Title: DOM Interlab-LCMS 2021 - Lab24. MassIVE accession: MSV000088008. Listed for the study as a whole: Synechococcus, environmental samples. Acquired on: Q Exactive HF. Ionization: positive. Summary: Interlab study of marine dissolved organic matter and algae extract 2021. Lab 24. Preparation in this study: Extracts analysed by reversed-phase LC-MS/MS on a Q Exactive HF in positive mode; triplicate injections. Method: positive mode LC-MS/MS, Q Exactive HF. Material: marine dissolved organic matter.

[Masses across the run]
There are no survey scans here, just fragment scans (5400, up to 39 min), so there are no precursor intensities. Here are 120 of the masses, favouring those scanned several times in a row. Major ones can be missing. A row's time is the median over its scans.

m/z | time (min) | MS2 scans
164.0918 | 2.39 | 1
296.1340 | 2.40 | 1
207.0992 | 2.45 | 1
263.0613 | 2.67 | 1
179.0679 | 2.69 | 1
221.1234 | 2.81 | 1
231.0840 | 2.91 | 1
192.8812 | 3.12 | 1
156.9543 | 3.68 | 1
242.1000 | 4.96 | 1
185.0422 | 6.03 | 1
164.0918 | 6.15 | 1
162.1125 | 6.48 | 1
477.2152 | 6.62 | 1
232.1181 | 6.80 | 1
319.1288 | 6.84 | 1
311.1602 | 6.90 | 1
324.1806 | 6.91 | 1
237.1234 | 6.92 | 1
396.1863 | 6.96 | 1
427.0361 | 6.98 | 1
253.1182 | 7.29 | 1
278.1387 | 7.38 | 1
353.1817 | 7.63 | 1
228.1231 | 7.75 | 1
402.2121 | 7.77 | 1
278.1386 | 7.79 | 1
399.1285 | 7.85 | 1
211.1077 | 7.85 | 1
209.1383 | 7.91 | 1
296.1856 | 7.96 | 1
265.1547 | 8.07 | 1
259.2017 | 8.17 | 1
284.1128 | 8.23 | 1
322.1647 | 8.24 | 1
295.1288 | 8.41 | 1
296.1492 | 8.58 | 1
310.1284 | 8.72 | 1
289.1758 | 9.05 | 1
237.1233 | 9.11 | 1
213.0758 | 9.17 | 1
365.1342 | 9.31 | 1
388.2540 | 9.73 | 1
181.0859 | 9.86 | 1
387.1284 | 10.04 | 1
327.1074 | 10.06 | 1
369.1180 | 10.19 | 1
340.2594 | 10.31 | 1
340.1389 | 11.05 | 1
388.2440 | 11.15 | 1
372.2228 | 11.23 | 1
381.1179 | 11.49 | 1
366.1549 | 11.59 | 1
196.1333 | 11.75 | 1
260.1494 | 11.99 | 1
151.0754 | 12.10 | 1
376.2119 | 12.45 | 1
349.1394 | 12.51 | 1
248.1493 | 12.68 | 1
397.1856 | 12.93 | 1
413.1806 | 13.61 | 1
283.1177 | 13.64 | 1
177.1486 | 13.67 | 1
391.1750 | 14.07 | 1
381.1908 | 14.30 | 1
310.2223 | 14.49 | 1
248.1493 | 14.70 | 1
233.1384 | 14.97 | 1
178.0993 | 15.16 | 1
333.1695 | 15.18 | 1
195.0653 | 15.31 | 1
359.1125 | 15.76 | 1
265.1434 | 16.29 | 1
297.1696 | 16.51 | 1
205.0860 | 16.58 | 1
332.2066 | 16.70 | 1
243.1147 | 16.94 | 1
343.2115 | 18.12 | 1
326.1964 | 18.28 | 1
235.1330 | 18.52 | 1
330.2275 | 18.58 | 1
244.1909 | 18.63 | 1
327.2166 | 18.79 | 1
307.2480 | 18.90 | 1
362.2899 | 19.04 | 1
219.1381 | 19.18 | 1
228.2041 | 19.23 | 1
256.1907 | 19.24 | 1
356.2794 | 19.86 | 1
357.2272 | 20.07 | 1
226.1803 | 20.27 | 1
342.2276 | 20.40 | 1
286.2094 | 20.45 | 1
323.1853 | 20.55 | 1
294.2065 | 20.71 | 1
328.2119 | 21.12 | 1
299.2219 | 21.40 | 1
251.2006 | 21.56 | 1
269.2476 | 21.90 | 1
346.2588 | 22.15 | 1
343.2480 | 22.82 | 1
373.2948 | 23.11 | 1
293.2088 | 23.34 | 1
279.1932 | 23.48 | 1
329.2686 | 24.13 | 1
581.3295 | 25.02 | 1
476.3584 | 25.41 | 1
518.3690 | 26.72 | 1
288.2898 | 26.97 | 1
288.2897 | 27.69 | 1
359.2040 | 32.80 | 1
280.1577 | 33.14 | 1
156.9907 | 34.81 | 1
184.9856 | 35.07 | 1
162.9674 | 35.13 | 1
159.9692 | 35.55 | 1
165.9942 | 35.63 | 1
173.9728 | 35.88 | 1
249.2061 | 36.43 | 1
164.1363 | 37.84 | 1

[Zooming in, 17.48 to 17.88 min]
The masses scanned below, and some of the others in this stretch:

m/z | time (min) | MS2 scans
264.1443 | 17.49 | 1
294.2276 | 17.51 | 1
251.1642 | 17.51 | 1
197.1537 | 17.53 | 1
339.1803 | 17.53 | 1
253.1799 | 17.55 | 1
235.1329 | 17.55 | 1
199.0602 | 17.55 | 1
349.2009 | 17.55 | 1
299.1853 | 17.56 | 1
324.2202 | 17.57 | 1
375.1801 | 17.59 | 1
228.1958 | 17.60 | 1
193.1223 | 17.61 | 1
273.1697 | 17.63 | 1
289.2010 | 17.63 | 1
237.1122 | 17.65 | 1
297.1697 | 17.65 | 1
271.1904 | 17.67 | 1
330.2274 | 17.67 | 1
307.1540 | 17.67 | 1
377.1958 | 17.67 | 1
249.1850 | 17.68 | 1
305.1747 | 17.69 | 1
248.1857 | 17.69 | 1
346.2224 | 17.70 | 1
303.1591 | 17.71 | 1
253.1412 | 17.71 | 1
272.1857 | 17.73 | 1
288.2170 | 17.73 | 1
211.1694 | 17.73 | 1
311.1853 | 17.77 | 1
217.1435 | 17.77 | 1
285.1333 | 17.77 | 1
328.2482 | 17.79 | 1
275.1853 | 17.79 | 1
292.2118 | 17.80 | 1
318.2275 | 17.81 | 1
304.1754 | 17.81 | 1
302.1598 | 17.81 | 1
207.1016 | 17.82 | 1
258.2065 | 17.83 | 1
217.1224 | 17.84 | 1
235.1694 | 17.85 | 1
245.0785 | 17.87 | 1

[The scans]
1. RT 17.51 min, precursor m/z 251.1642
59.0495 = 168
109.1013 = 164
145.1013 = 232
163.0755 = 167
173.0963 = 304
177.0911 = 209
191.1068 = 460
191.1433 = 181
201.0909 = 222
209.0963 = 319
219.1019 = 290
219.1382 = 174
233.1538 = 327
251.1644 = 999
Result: C15H23O3+; most likely C15H22O3 as [M+H]+. No structure assigned.

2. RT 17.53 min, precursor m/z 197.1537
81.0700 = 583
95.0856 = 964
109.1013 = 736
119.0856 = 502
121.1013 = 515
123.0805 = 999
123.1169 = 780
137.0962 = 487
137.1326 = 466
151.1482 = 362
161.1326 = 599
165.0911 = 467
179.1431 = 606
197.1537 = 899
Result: The ion is C12H21O2+.

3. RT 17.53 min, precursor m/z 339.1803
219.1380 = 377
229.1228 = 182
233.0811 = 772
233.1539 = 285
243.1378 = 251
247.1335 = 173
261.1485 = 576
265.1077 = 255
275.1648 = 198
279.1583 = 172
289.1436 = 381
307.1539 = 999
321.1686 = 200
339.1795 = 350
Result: Peaks explained: 307.1539 C17H23O5+, 289.1436 C17H21O4+, 261.1485 C16H21O3+. C18H27O6+; most likely C18H26O6 as [M+H]+. No structure assigned.

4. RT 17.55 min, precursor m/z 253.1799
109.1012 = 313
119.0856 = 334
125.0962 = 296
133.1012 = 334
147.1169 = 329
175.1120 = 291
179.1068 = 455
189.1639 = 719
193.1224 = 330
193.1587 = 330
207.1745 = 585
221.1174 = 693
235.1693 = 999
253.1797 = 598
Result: Peaks explained: 235.1693 C15H23O2+, 207.1745 C14H23O+, 189.1639 C14H21+. C15H25O3+; most likely C15H24O3 as [M+H]+. No structure assigned.

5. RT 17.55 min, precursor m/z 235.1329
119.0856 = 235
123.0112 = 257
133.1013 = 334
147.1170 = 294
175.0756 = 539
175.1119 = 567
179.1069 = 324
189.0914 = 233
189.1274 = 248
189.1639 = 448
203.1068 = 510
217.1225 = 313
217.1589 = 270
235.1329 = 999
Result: The ion is C14H19O3+.

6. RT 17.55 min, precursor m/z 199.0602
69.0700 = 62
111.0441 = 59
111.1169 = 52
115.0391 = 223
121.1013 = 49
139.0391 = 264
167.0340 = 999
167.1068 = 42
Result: Fragments: 167.0340 C8H7O4+, 139.0391 C7H7O3+, 115.0391 C5H7O3+. C9H11O5+; most likely C9H10O5 as [M+H]+. No structure assigned.
Ranked candidates for C9H10O5 [M+H]+: 2-methoxy-1-(2,4,6-trihydroxyphenyl)ethanone, COCC(=O)c1c(O)cc(O)cc1O, p=8%; 4-hydroxy-3-(2-methoxyacetyl)-6-methylpyran-2-one, COCC(=O)c1c(O)cc(C)oc1=O, p=4%; other, p=88%

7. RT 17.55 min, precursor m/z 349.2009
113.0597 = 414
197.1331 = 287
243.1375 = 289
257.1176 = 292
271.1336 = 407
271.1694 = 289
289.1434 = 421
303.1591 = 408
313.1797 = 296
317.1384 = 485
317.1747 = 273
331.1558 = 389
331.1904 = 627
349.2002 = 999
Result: The ion is C20H29O5+.

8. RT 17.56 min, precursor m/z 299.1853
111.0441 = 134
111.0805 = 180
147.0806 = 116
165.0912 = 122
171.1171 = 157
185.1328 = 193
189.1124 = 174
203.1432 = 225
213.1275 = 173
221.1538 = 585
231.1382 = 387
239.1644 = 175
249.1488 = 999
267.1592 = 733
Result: Fragments: 267.1592 C15H23O4+, 249.1488 C15H21O3+, 221.1538 C14H21O2+. The ion is C16H27O5+.

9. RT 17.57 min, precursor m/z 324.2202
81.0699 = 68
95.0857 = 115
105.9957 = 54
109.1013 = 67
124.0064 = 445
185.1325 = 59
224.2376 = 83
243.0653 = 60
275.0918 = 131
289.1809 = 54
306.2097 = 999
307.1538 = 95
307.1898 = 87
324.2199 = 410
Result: Assigned ions: 306.2097 C15H32NO3S+, 224.2376 C15H30N+, 124.0064 C2H6NO3S+, 95.0857 C7H11+. C15H34NO4S+; most likely C15H33NO4S as [M+H]+. No structure assigned.
Ranked candidates for C15H33NO4S [M+H]+: CCCCCCCCCCCCC(O)C(N)CS(=O)(=O)O (in silico), p=13%; CC(C)CCCCCCCCCC(O)C(N)CS(=O)(=O)O (in silico), p=3%; other, p=84%

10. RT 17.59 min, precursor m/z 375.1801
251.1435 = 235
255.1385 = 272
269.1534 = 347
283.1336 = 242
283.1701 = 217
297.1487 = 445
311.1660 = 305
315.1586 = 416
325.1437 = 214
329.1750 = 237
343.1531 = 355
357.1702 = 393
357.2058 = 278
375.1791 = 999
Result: Fragments: 357.1702 C21H25O5+, 315.1586 C19H23O4+, 297.1487 C19H21O3+. The ion is C21H27O6+.

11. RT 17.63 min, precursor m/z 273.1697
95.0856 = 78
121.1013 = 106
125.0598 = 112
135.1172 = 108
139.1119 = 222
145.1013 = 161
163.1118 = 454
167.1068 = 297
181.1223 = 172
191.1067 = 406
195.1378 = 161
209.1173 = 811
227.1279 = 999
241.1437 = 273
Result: C14H25O5+; most likely C14H24O5 as [M+H]+. No structure assigned.

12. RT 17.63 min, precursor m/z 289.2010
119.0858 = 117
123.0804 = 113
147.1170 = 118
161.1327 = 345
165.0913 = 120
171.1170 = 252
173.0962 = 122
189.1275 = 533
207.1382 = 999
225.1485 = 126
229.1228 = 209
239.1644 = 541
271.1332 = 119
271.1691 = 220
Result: C15H29O5+; most likely C15H28O5 as [M+H]+. No structure assigned.

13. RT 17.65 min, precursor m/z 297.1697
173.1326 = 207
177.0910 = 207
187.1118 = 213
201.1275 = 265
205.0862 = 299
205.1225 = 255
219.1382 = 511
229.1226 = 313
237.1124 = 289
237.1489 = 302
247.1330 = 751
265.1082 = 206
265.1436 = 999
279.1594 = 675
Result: C16H25O5+; most likely C16H24O5 as [M+H]+. No structure assigned.

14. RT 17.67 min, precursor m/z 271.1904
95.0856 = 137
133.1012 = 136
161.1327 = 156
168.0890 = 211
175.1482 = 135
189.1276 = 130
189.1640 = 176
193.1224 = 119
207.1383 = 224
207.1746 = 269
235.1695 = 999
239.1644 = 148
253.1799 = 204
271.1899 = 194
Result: The ion is C15H27O4+.

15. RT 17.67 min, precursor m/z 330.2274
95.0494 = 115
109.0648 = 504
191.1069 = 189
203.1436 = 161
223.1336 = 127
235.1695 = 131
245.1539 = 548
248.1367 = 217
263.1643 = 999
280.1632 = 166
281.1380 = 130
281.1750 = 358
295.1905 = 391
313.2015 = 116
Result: C17H32NO5+; most likely C17H28O5 as [M+NH4]+. No structure assigned.

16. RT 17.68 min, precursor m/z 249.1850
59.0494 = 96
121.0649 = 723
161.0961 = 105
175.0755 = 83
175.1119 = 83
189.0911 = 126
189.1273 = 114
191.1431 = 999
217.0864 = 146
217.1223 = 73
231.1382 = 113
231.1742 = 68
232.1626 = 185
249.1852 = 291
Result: The ion is C16H25O2+.

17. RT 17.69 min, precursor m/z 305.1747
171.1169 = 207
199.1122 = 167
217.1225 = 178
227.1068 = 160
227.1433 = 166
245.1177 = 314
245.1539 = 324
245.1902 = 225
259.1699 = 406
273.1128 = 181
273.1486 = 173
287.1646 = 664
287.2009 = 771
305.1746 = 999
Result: Losses from the precursor: H2O to 287.1646, CH4O to 273.1486, CH2O2 to 259.1699, C2H4O2 to 245.1539. Fragments: 287.1646 C18H23O3+, 259.1699 C17H23O2+, 245.1539 C16H21O2+, 245.1177 C15H17O3+. The ion is C18H25O4+.

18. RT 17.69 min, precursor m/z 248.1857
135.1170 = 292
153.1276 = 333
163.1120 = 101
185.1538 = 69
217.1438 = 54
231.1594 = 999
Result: Assigned ions: 231.1594 C12H23O4+, 153.1276 C10H17O+. C12H26NO4+; most likely C12H22O4 as [M+NH4]+. No structure assigned.

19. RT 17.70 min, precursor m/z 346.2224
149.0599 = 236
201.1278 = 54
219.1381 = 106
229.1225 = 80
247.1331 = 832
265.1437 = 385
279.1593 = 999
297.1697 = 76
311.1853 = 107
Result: Fragments: 279.1593 C16H23O4+, 265.1437 C15H21O4+, 247.1331 C15H19O3+. The ion is C17H32NO6+.

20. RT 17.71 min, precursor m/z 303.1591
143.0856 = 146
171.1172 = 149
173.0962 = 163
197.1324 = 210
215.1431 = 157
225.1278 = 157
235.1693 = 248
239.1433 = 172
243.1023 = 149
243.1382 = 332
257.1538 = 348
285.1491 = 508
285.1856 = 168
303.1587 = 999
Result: Fragment formulas: 285.1491 C18H21O3+, 257.1538 C17H21O2+, 243.1382 C16H19O2+, 239.1433 C17H19O+, 197.1324 C15H17+, 173.0962 C12H13O+. The ion is C18H23O4+.

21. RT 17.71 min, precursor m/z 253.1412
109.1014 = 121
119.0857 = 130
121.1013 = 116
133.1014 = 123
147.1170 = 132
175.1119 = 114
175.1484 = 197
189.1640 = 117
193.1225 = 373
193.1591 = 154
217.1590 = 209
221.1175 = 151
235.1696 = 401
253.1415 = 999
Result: The ion is C12H22NaO4+. Another ion of the same compound would help confirm this.

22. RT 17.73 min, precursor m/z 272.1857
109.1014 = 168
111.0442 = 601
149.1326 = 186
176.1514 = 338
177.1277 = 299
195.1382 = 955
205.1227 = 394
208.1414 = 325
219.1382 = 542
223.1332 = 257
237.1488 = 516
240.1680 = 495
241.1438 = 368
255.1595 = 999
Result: Fragment formulas: 255.1595 C14H23O4+, 195.1382 C12H19O2+, 111.0442 C6H7O2+. C14H26NO4+; most likely C14H22O4 as [M+NH4]+. No structure assigned.

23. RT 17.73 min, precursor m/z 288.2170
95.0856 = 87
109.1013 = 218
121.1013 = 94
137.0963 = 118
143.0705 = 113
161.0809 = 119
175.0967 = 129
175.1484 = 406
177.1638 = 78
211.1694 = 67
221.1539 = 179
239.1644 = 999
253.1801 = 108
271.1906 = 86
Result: Fragments: 239.1644 C14H23O3+, 221.1539 C14H21O2+, 175.1484 C13H19+, 175.0967 C8H15O4+, 161.0809 C7H13O4+, 109.1013 C8H13+. The ion is C15H30NO4+.

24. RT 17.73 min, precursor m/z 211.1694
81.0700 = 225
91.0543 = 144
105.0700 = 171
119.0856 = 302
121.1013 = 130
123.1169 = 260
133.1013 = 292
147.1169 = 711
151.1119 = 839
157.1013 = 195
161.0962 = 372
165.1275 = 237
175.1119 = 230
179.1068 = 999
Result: Losses from the precursor: C2H6O to 165.1275. The ion is C13H23O2+. Another ion of the same compound would help confirm this.

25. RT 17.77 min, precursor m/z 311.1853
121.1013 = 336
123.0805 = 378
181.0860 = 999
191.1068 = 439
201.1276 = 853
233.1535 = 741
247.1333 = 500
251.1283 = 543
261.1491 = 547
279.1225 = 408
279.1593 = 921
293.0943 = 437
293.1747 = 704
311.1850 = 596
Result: The ion is C17H27O5+.

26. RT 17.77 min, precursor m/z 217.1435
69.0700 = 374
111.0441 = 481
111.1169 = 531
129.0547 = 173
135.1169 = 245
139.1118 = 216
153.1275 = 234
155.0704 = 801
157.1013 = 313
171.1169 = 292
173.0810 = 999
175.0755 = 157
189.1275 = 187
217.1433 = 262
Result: C11H21O4+; most likely C11H20O4 as [M+H]+. No structure assigned.

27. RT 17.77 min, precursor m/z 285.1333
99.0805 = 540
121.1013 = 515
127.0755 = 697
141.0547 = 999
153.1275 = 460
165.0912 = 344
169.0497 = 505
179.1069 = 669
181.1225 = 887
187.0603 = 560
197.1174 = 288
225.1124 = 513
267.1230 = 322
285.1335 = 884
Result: The ion is C14H21O6+.

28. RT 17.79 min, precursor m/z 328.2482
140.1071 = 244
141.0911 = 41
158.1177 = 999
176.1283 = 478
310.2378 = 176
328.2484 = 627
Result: Assigned product ions: 176.1283 C8H18NO3+, 158.1177 C8H16NO2+. C18H33NO4, [M+H]+: CC1CCCCCCCC(=O)NC(CC(C)C)C(O)CC(=O)O1 or an isomer (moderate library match).

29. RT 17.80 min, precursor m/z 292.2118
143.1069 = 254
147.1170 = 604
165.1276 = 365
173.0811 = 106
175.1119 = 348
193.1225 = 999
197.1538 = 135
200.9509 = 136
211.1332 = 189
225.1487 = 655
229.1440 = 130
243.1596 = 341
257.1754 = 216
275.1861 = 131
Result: C14H30NO5+; most likely C14H26O5 as [M+NH4]+. No structure assigned.

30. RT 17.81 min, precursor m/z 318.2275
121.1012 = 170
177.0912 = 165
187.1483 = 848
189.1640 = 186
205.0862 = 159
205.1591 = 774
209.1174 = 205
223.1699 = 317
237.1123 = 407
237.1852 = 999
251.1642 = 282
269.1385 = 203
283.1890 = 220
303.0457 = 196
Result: C16H32NO5+; most likely C16H28O5 as [M+NH4]+. No structure assigned.

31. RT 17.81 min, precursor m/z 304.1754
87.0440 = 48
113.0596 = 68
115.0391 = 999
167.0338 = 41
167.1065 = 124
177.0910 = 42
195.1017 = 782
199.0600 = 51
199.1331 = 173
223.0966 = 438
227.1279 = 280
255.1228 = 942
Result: The ion is C14H26NO6+.

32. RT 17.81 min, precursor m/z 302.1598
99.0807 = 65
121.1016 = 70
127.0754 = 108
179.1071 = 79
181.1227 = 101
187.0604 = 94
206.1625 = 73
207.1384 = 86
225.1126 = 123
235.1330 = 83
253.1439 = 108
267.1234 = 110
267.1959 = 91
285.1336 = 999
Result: C14H24NO6+; most likely C14H20O6 as [M+NH4]+. No structure assigned.

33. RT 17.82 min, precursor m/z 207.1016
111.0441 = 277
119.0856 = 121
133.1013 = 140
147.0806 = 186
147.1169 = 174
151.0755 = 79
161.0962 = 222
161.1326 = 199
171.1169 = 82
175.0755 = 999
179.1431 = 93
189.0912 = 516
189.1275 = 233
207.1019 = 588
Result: The ion is C12H15O3+.

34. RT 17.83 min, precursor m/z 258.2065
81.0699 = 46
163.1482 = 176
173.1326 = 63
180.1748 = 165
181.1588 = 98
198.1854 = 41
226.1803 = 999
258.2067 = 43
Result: Peaks explained: 226.1803 C13H24NO2+, 180.1748 C12H22N+, 163.1482 C12H19+. The ion is C14H28NO3+. Likely class: Fatty Acyls.

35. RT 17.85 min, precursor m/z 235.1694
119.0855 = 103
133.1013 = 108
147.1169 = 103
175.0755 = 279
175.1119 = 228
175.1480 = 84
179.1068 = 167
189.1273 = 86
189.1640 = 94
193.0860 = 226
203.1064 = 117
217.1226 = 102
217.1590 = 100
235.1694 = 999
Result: Losses from the precursor: H2O to 217.1590, CH2O2 to 189.1640, C2H6O to 189.1273, C4H8 to 179.1068. The ion is C15H23O2+.

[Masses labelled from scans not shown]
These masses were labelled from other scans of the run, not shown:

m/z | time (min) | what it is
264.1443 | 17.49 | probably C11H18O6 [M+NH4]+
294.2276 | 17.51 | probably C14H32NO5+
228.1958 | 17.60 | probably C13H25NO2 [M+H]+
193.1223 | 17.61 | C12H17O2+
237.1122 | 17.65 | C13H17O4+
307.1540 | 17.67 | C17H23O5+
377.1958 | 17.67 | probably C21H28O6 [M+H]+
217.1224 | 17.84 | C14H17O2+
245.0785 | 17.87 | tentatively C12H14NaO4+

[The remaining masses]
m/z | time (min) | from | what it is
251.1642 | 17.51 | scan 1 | probably C15H22O3 [M+H]+
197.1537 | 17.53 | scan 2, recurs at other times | C12H21O2+ (perhaps background, or a peak's tail)
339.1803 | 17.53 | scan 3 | probably C18H26O6 [M+H]+
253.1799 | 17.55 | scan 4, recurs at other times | probably C15H24O3 [M+H]+ (perhaps background, or a peak's tail)
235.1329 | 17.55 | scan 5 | C14H19O3+
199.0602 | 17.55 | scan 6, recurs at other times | probably C9H10O5 [M+H]+ (perhaps background, or a peak's tail)
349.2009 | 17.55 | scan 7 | C20H29O5+
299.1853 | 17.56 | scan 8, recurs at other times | C16H27O5+ (perhaps background, or a peak's tail)
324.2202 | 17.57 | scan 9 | probably C15H33NO4S [M+H]+
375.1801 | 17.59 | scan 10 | C21H27O6+
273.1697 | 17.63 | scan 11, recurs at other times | probably C14H24O5 [M+H]+ (perhaps background, or a peak's tail)
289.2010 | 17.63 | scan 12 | probably C15H28O5 [M+H]+
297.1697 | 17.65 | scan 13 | probably C16H24O5 [M+H]+
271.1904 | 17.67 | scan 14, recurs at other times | C15H27O4+ (perhaps background, or a peak's tail)
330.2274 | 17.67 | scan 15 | probably C17H28O5 [M+NH4]+
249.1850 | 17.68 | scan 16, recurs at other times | C16H25O2+ (perhaps background, or a peak's tail)
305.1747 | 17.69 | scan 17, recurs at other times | C18H25O4+ (perhaps background, or a peak's tail)
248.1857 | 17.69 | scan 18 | probably C12H22O4 [M+NH4]+
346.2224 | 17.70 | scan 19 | C17H32NO6+
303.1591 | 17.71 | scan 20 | C18H23O4+
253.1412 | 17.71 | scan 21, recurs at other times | probably C12H22NaO4+ (perhaps background, or a peak's tail)
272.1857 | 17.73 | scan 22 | probably C14H22O4 [M+NH4]+
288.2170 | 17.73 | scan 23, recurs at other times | C15H30NO4+ (perhaps background, or a peak's tail)
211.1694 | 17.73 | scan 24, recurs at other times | probably C13H23O2+ (perhaps background, or a peak's tail)
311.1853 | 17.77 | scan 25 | C17H27O5+
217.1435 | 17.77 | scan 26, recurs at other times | probably C11H20O4 [M+H]+ (perhaps background, or a peak's tail)
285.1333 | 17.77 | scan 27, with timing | probably [M+H]+ of the molecule that gives 302.1598 (C14H20O6)
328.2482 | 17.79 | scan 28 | tentatively CC(C)CC1NC(=O)CCCCCCCC(C)OC(=O)CC1O or an isomer, C18H33NO4 [M+H]+
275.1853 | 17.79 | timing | probably [M+H]+ of the molecule that gives 292.2118 (C14H26O5)
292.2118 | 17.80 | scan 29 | probably C14H26O5 [M+NH4]+
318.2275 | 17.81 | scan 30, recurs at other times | probably C16H28O5 [M+NH4]+ (perhaps background, or a peak's tail)
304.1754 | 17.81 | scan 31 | C14H26NO6+
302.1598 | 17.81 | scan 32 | probably C14H20O6 [M+NH4]+
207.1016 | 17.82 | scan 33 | C12H15O3+
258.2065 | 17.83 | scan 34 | C14H28NO3+
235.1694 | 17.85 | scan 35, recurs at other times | C15H23O2+ (perhaps background, or a peak's tail)

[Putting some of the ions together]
- At 17.80 min, 2 masses probably come from one molecule, C14H26O5: 292.2118 [M+NH4]+ and 275.1853 [M+H]+.
- At 17.81 min, 2 masses probably come from one molecule, C14H20O6: 302.1598 [M+NH4]+ and 285.1333 [M+H]+.